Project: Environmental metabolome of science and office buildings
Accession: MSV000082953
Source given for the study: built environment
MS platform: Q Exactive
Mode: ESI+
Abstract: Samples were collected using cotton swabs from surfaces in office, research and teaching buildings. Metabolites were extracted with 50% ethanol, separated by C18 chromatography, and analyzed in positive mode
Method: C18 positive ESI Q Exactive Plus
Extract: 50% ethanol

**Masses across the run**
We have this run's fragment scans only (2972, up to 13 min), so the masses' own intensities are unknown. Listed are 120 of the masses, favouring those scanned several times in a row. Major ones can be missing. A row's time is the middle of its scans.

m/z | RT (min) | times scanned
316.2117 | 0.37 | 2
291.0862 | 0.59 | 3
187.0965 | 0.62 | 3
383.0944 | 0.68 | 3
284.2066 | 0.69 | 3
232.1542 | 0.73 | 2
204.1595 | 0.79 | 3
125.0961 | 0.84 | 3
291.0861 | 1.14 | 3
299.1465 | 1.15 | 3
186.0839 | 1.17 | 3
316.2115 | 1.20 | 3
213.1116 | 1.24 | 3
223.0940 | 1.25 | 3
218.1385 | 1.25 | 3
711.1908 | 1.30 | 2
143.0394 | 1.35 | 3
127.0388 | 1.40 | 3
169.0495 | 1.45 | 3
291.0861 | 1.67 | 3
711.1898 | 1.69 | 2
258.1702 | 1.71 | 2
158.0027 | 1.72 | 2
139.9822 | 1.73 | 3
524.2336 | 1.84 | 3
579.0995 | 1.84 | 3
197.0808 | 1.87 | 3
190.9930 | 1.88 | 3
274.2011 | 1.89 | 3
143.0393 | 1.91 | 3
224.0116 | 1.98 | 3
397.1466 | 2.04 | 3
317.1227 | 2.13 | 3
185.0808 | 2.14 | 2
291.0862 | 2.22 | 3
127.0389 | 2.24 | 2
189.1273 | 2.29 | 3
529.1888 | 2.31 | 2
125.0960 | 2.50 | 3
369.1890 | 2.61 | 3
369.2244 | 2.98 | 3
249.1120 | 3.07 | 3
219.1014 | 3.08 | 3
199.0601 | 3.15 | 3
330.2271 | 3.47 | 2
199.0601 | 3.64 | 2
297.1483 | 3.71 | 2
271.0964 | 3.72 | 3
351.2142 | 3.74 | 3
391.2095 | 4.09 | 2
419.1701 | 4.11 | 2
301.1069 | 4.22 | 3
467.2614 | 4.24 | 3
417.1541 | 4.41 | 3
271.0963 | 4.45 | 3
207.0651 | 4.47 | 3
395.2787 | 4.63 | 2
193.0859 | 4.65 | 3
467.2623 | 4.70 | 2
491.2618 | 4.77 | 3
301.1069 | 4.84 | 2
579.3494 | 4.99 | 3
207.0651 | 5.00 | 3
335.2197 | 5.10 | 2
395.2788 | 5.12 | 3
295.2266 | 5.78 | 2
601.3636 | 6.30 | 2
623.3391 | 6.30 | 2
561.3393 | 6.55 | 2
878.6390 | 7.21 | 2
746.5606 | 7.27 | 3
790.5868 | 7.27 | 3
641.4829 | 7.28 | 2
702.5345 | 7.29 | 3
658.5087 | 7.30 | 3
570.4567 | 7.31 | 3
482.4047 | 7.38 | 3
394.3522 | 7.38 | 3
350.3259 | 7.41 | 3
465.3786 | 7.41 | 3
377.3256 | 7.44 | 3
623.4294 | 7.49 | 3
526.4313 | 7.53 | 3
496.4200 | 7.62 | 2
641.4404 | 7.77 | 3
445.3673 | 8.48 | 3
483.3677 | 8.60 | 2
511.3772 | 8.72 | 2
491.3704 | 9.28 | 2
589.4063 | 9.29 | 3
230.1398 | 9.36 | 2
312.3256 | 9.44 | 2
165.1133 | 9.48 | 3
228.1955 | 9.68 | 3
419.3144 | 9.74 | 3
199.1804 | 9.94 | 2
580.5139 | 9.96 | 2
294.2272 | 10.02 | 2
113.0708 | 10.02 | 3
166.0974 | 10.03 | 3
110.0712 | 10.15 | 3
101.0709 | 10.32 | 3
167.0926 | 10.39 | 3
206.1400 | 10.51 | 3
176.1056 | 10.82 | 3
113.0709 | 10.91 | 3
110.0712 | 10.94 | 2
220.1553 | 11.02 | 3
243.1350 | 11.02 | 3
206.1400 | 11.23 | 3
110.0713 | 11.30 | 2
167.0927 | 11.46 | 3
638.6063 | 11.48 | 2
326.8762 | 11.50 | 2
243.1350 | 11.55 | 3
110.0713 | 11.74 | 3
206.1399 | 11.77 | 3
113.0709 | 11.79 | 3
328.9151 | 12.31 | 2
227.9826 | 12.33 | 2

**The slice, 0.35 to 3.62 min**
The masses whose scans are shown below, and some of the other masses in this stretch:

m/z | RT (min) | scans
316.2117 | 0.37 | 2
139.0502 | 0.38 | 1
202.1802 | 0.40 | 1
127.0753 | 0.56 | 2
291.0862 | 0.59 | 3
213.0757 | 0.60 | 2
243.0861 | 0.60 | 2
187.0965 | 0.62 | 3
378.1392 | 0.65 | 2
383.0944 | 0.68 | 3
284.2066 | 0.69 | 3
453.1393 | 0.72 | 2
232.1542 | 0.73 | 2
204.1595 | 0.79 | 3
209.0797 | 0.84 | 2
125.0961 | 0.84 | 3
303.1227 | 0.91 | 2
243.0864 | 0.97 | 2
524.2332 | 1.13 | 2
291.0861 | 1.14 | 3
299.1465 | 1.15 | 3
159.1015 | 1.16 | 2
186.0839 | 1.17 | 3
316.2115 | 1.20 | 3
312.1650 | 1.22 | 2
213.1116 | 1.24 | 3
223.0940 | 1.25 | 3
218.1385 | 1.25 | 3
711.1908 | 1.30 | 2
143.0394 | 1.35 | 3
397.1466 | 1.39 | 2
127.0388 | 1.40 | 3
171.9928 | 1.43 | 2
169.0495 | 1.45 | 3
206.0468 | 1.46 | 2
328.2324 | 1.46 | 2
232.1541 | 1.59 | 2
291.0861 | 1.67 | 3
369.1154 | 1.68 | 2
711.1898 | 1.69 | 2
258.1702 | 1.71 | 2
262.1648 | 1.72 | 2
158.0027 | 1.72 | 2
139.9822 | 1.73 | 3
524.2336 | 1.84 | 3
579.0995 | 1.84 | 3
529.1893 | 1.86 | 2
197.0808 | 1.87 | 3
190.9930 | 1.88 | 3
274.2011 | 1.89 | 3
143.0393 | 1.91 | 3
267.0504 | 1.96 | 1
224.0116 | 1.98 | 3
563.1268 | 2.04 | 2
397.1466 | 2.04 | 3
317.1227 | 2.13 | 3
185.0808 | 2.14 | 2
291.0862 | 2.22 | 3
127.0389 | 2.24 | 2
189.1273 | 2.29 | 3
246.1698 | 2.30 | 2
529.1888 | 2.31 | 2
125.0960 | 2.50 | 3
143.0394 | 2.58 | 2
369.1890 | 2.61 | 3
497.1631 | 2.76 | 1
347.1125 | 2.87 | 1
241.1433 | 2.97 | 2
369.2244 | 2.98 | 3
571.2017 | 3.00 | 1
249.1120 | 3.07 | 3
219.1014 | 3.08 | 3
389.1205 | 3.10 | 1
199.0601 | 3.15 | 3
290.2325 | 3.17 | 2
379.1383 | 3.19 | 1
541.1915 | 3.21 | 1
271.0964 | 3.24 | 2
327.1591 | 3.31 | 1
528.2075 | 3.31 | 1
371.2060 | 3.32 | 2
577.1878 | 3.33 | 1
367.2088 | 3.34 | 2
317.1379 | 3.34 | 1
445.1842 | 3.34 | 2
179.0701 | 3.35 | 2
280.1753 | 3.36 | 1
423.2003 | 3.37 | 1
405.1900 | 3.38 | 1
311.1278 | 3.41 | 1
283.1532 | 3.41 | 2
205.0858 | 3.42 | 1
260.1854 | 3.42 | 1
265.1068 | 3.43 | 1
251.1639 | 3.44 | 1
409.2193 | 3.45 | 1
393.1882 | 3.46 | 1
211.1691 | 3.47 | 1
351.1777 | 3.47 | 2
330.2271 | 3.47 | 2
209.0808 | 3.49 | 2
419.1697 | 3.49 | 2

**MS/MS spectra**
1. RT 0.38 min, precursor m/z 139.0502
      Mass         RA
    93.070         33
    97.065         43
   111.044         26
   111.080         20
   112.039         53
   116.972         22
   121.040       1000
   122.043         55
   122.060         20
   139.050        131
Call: Ion C6H7N2O2+, likely [M+H]+ of C6H6N2O2; structure open.
Possible structures for C6H6N2O2 [M+H]+ (probability):
  Urocanic acid, O=C(O)C=Cc1cnc[nH]1: 48%
  2-aminonicotinic acid, Nc1ncccc1C(=O)O: 8%
  something else: 44%

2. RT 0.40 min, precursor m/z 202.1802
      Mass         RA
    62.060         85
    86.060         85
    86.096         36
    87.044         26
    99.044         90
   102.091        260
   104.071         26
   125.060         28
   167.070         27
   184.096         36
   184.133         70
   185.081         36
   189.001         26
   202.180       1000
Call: Assigned product ions: 102.091 C5H12NO+, 99.044 C5H7O2+. Composition C11H24NO2+; not identified further.
Possible structures for C11H23NO2 [M+H]+ (probability):
  4-Hydroxy-1-(2-hydroxyethyl)-2,2,6,6-tetramethylpiperidine, CC1(C)CC(O)CC(C)(C)N1CCO: 14%
  something else: 86%

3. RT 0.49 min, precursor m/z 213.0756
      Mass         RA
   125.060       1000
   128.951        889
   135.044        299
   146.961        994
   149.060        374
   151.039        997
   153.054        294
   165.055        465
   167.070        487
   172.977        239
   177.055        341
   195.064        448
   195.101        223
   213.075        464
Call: Assigned product ions: 151.039 C8H7O3+, 125.060 C7H9O2+. Ion C10H13O5+, likely [M+H]+ of C10H12O5; structure open.

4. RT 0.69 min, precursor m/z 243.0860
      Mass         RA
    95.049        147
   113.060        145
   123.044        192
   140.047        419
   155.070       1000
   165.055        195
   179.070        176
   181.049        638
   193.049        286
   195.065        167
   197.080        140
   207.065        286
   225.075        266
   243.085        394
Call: Ion C11H15O6+, likely [M+H]+ of C11H14O6; structure open.
Possible structures for C11H14O6 [M+H]+ (probability):
  2,3-dihydroxy-1-(4-hydroxy-3,5-dimethoxyphenyl)propan-1-one, COc1cc(C(=O)C(O)CO)cc(OC)c1O: 48%
  methyl 2-hydroxy-2-(4-hydroxy-3,5-dimethoxyphenyl)acetate, COC(=O)C(O)c1cc(OC)c(O)c(OC)c1: 4%
  something else: 48%

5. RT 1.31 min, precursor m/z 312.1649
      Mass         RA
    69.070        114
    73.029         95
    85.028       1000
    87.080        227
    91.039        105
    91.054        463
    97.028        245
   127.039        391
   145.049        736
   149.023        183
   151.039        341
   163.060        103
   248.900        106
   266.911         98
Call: Ion C12H26NO8+, likely [M+NH4]+ of C12H22O8; structure open.

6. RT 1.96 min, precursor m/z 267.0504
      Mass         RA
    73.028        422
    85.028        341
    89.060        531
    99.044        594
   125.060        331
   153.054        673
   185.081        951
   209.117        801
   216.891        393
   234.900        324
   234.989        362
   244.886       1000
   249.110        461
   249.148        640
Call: By mass alone: 153.054 C8H9O3+, 125.060 C7H9O2+, 99.044 C5H7O2+, 85.028 C4H5O2+, 73.028 C3H5O2+.

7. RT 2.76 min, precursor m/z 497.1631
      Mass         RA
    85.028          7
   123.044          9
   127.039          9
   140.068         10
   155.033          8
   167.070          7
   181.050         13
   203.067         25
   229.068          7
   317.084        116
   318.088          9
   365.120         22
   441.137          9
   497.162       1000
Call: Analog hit: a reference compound | Cc1occc(=O)c1OC1OC(COC2OCC(O)(CO)C2O)C(O)C(O)C1O | [M+Na]+ | delta +54.0470 | +C4H6. Ion C21H30NaO12+, neutral C21H30O12. The link is tentative.

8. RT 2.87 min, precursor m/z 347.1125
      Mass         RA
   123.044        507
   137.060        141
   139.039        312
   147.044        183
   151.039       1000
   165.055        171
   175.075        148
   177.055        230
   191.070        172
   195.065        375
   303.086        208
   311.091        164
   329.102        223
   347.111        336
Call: Ion C18H19O7+, likely [M+H]+ of C18H18O7; structure open.

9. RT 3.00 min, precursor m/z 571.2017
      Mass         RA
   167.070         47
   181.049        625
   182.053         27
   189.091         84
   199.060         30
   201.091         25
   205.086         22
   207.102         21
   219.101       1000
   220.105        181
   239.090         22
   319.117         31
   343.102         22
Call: Assigned product ions: 219.101 C13H15O3+, 189.091 C12H13O2+, 181.049 C9H9O4+. Ion C26H35O14+, likely [M+H]+ of C26H34O14; structure open.

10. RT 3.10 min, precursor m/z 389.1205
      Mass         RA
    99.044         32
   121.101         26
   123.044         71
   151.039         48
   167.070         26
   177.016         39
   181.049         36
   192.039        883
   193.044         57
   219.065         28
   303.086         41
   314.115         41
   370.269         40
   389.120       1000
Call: Fragments: 303.086 C16H15O6+, 177.016 C7H6NaO4+, 151.039 C8H7O3+, 123.044 C7H7O2+. Ion C18H22NaO8+, likely [M+Na]+ of C18H22O8; structure open.
Possible structures for C18H22O8 [M+Na]+ (probability):
  COc1cc(C(O)C(CO)Oc2c(OC)cc(O)cc2OC)ccc1O: 14%
  COc1cc(C(O)COc2c(OC)cc(O)cc2OC)cc(OC)c1O (in silico): 3%
  something else: 83%

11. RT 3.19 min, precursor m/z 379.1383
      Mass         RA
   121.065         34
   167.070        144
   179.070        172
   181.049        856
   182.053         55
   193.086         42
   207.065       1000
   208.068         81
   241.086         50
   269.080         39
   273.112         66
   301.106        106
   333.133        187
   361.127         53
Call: Assigned ions: 207.065 C11H11O4+, 181.049 C9H9O4+. Composition C19H23O8+; not identified further.

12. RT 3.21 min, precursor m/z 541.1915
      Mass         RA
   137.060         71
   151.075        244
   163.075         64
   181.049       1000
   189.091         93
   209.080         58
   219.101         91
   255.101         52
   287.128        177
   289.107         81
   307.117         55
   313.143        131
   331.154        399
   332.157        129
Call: Ion C25H33O13+, likely [M+H]+ of C25H32O13; structure open. Class: Tannins. This ion alone may not settle the call.

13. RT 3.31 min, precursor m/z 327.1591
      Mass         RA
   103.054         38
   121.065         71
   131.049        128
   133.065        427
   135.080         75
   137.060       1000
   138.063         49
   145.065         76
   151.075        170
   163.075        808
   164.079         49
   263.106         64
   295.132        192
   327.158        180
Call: Composition C20H23O4+; not identified further.

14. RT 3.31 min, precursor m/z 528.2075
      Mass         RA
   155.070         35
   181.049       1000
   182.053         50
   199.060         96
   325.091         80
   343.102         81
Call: Ion C24H34NO12+, likely [M+NH4]+ of C24H30O12; structure open. Class: Tannins.

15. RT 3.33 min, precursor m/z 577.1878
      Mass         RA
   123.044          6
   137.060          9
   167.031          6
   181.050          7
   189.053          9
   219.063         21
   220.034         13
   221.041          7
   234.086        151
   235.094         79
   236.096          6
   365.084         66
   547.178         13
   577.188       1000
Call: Ion C26H34NaO13+, likely [M+Na]+ of C26H34O13; structure open. Class: Tannins.
Possible structures for C26H34O13 [M+Na]+ (probability):
  COc1cc(C(=O)OCC2OC(Oc3c(OC)cc(CCCO)cc3OC)C(O)C(O)C2O)cc(OC)c1O (in silico): 20%
  something else: 80%

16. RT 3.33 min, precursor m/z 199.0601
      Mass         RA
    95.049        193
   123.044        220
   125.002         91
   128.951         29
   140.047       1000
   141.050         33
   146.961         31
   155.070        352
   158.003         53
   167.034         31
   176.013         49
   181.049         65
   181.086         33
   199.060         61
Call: [M+H]+ of C9H10O5. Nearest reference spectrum Syringic acid, COc1cc(C(=O)O)cc(OC)c1O; the fit is partial, so an isomer is as likely.

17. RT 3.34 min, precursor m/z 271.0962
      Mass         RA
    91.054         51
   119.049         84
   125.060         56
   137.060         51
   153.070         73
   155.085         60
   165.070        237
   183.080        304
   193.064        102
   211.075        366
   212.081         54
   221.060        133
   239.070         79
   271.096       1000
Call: Composition C16H15O4+; not identified further. Class: Stilbenes.

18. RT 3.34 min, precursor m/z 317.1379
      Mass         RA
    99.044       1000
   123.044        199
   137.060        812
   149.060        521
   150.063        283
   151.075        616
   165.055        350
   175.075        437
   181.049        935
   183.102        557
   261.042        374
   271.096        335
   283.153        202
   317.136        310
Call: Composition C18H21O5+; not identified further.

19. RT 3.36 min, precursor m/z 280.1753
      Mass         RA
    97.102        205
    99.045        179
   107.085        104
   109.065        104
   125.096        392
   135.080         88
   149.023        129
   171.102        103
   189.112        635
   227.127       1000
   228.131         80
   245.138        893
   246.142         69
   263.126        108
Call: Ion C12H26NO6+, likely [M+NH4]+ of C12H22O6; structure open.

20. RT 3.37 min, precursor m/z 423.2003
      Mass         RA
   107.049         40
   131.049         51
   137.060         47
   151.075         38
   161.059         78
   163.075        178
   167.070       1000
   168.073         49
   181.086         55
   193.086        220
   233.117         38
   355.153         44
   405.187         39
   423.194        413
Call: Composition C22H31O8+; not identified further. Class: Dibenzylbutane lignans.

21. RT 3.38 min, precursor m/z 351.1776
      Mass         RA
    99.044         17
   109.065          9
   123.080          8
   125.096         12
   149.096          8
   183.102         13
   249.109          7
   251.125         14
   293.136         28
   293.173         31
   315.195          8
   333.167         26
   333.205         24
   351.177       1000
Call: Ion C17H28NaO6+, likely [M+Na]+ of C17H28O6; structure open.

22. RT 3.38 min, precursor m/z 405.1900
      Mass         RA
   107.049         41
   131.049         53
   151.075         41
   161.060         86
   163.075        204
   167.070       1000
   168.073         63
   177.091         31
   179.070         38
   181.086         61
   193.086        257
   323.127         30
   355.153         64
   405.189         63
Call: Peaks explained: 193.086 C11H13O3+, 167.070 C9H11O3+, 163.075 C10H11O2+, 161.060 C10H9O2+. Composition C22H29O7+; not identified further.

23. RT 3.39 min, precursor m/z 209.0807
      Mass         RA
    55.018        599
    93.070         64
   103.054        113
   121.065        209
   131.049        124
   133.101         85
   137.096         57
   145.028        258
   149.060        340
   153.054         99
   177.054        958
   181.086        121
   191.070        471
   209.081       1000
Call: The precursor loses H2O (water) to 191.070, CH4O (methanol) to 177.054. Marker ions: 177.054 feruloyl acylium. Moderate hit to Sinapaldehyde, O=CC=Cc1cc(OC)c(O)c(OC)c1; C11H12O4 as [M+H]+. The formula is firmer than the structure.

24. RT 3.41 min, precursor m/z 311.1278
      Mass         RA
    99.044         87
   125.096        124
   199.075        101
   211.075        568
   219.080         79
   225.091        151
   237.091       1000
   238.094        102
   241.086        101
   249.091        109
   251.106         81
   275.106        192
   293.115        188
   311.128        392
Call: Composition C19H19O4+; not identified further.

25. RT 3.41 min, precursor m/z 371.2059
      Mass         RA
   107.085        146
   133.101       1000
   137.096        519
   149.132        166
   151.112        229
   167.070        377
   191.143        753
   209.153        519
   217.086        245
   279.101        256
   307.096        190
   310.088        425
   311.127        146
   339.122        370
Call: Composition C19H31O7+; not identified further.

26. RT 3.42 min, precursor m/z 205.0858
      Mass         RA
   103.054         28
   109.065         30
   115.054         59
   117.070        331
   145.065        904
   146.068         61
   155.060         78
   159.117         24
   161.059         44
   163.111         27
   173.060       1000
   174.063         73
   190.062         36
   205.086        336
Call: Composition C12H13O3+; not identified further.

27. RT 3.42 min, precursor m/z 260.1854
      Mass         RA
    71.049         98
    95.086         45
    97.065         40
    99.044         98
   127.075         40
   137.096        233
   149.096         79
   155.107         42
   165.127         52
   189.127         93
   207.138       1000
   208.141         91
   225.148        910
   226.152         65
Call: Ion C13H26NO4+, likely [M+NH4]+ of C13H22O4; structure open.

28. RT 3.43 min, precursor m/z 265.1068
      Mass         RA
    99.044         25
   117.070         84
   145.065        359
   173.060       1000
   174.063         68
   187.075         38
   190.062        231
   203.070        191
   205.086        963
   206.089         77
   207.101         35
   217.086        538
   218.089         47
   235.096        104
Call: Composition C14H17O5+; not identified further.

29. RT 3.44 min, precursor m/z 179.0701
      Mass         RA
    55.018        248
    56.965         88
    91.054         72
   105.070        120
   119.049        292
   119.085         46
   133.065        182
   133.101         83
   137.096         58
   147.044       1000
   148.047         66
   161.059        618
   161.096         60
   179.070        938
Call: Putatively Coniferyl aldehyde (C10H10O3, [M+H]+): c1cc(C=CC=O)cc(OC)c1O

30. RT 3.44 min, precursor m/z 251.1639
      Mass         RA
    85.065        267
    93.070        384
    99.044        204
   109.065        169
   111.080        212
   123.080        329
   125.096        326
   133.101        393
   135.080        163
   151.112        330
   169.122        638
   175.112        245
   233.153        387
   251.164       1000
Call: Composition C15H23O3+; not identified further.

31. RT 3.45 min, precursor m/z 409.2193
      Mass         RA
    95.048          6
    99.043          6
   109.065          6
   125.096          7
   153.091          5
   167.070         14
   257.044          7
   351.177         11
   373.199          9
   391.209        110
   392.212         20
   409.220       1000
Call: Ion C20H34NaO7+, likely [M+Na]+ of C20H34O7; structure open.
Possible structures for C20H34O7 [M+Na]+ (probability):
  Rhodojaponin VI, CC1(O)CC23CC(O)C4(O)C(C(O)C(O)C4(C)C)C(C)(O)C2CCC1C3O: 8%
  Kalmitoxin I, CC1(O)CC23C(O)C1CCC2C(C)(O)C1CC(O)C(C)(C)C1(O)C(O)C3O: 6%
  something else: 86%

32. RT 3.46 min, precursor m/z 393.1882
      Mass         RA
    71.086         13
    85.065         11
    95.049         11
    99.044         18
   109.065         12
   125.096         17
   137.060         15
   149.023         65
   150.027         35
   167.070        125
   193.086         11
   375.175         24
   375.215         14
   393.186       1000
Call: Composition C19H30NaO7+; not identified further. This ion alone may not settle the call.

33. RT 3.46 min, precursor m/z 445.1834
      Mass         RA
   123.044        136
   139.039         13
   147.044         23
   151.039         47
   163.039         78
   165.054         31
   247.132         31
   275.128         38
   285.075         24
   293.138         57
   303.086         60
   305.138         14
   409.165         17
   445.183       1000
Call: Ion C22H30NaO8+, likely [M+Na]+ of C22H30O8; structure open. This ion alone may not settle the call.

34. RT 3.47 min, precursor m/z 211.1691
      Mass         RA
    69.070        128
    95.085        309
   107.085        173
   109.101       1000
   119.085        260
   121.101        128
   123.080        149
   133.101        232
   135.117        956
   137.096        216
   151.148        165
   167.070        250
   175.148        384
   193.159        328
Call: Composition C13H23O2+; not identified further.

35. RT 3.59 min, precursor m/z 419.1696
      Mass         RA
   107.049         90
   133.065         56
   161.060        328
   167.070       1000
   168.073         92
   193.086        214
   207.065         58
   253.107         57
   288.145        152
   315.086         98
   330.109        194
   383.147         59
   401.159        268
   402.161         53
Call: Ion C22H27O8+, likely [M+H]+ of C22H26O8; structure open. Class: Furanoid lignans.
Possible structures for C22H26O8 [M+H]+ (probability):
  3,4-bis[(4-hydroxy-3,5-dimethoxyphenyl)methyl]oxolan-2-one, COc1cc(CC2COC(=O)C2Cc2cc(OC)c(O)c(OC)c2)cc(OC)c1O (in silico): 11%
  something else: 89%

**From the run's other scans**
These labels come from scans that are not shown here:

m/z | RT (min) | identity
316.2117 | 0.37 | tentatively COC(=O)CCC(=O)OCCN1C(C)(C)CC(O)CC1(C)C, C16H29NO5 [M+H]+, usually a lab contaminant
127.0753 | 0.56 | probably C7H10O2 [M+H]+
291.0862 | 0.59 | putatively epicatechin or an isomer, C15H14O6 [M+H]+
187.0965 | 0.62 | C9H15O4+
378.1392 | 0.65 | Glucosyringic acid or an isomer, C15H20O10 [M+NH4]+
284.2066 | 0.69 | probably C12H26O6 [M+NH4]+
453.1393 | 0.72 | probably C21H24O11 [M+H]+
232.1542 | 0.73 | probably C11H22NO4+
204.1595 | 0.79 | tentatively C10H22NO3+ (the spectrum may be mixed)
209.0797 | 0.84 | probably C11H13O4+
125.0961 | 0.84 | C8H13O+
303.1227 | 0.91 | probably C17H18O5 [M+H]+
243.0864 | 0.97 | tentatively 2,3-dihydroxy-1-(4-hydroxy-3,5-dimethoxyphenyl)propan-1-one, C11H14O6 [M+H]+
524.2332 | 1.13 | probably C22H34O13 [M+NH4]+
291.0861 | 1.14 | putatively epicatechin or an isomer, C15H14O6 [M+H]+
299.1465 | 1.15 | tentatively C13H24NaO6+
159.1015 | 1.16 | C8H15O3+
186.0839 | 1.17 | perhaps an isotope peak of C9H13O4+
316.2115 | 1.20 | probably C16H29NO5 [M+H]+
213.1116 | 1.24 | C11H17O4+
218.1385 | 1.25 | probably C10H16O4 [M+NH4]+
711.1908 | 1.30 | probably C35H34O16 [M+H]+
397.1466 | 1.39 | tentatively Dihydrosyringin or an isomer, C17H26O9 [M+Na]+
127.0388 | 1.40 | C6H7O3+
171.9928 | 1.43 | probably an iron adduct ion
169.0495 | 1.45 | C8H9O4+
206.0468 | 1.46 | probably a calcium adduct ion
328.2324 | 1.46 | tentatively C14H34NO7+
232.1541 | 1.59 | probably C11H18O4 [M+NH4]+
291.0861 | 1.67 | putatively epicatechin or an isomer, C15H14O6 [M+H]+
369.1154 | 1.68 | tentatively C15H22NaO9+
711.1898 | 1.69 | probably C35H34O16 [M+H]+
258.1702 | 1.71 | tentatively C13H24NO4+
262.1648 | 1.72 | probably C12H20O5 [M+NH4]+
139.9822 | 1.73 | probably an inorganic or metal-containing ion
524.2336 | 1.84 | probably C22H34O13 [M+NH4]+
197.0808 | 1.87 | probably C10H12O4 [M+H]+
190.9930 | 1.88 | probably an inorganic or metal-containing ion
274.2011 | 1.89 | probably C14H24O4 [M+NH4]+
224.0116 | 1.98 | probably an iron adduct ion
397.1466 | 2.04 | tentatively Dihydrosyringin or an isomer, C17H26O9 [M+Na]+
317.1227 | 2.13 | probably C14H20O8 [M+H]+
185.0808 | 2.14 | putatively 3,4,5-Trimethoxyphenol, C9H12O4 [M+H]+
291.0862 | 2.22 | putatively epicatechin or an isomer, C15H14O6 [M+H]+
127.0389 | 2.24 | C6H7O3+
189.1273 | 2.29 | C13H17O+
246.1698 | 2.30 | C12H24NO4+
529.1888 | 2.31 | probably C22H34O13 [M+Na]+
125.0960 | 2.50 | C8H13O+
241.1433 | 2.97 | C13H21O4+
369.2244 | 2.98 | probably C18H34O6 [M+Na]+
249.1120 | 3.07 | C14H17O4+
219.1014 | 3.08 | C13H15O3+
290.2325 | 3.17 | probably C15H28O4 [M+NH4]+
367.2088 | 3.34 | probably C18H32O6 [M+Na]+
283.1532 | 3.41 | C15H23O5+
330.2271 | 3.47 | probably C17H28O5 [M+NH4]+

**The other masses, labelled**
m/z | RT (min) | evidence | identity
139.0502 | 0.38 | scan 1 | probably C6H6N2O2 [M+H]+
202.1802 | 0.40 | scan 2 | C11H24NO2+
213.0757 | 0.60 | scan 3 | probably C10H12O5 [M+H]+
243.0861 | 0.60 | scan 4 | probably C11H14O6 [M+H]+
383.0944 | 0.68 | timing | probably [M+Na]+ of the molecule that gives 378.1392 (Glucosyringic acid or an isomer)
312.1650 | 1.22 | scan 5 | probably C12H22O8 [M+NH4]+
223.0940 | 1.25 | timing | probably [M+Na]+ of the molecule that gives 218.1385 (C10H16O4)
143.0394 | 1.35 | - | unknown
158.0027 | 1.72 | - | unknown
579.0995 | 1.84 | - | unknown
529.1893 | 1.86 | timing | probably [M+Na]+ of the molecule that gives 524.2336 (C22H34O13)
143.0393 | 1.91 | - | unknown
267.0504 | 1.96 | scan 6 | unknown
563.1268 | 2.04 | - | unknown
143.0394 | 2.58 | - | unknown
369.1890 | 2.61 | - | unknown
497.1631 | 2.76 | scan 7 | probably C21H30O12 [M+Na]+
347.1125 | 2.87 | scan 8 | probably C18H18O7 [M+H]+
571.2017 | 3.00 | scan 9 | probably C26H34O14 [M+H]+
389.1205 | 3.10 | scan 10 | probably C18H22O8 [M+Na]+
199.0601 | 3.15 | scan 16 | tentatively Syringic acid or an isomer, C9H10O5 [M+H]+
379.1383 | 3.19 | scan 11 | C19H23O8+
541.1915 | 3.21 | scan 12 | probably C25H32O13 [M+H]+
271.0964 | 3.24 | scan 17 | C16H15O4+
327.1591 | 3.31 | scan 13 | C20H23O4+
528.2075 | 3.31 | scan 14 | probably C24H30O12 [M+NH4]+
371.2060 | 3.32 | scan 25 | C19H31O7+
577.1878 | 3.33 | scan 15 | probably C26H34O13 [M+Na]+
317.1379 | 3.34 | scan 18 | C18H21O5+
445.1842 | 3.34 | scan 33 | probably C22H30O8 [M+Na]+
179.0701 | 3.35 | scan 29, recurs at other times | putatively Coniferyl aldehyde, C10H10O3 [M+H]+ (perhaps background, or a peak's tail)
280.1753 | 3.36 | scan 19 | probably C12H22O6 [M+NH4]+
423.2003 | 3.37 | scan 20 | C22H31O8+
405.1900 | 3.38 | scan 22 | C22H29O7+
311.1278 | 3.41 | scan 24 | C19H19O4+
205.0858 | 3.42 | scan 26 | C12H13O3+
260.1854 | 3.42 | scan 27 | probably C13H22O4 [M+NH4]+
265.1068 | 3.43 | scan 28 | C14H17O5+
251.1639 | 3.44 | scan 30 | C15H23O3+
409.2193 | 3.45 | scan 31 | probably C20H34O7 [M+Na]+
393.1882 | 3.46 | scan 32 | probably C19H30NaO7+
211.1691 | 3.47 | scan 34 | C13H23O2+
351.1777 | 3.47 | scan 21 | probably C17H28O6 [M+Na]+
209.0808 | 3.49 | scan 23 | tentatively Sinapaldehyde or an isomer, C11H12O4 [M+H]+
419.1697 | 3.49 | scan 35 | probably C22H26O8 [M+H]+

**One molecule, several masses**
- At 0.65 min, 2 masses probably come from one molecule, Glucosyringic acid or an isomer (C15H20O10): 378.1392 [M+NH4]+ and 383.0944 [M+Na]+.
- At 1.25 min, 2 masses probably come from one molecule, C10H16O4: 218.1385 [M+NH4]+ and 223.0940 [M+Na]+.
- At 1.84 min, 2 masses probably come from one molecule, C22H34O13: 524.2336 [M+NH4]+ and 529.1893 [M+Na]+.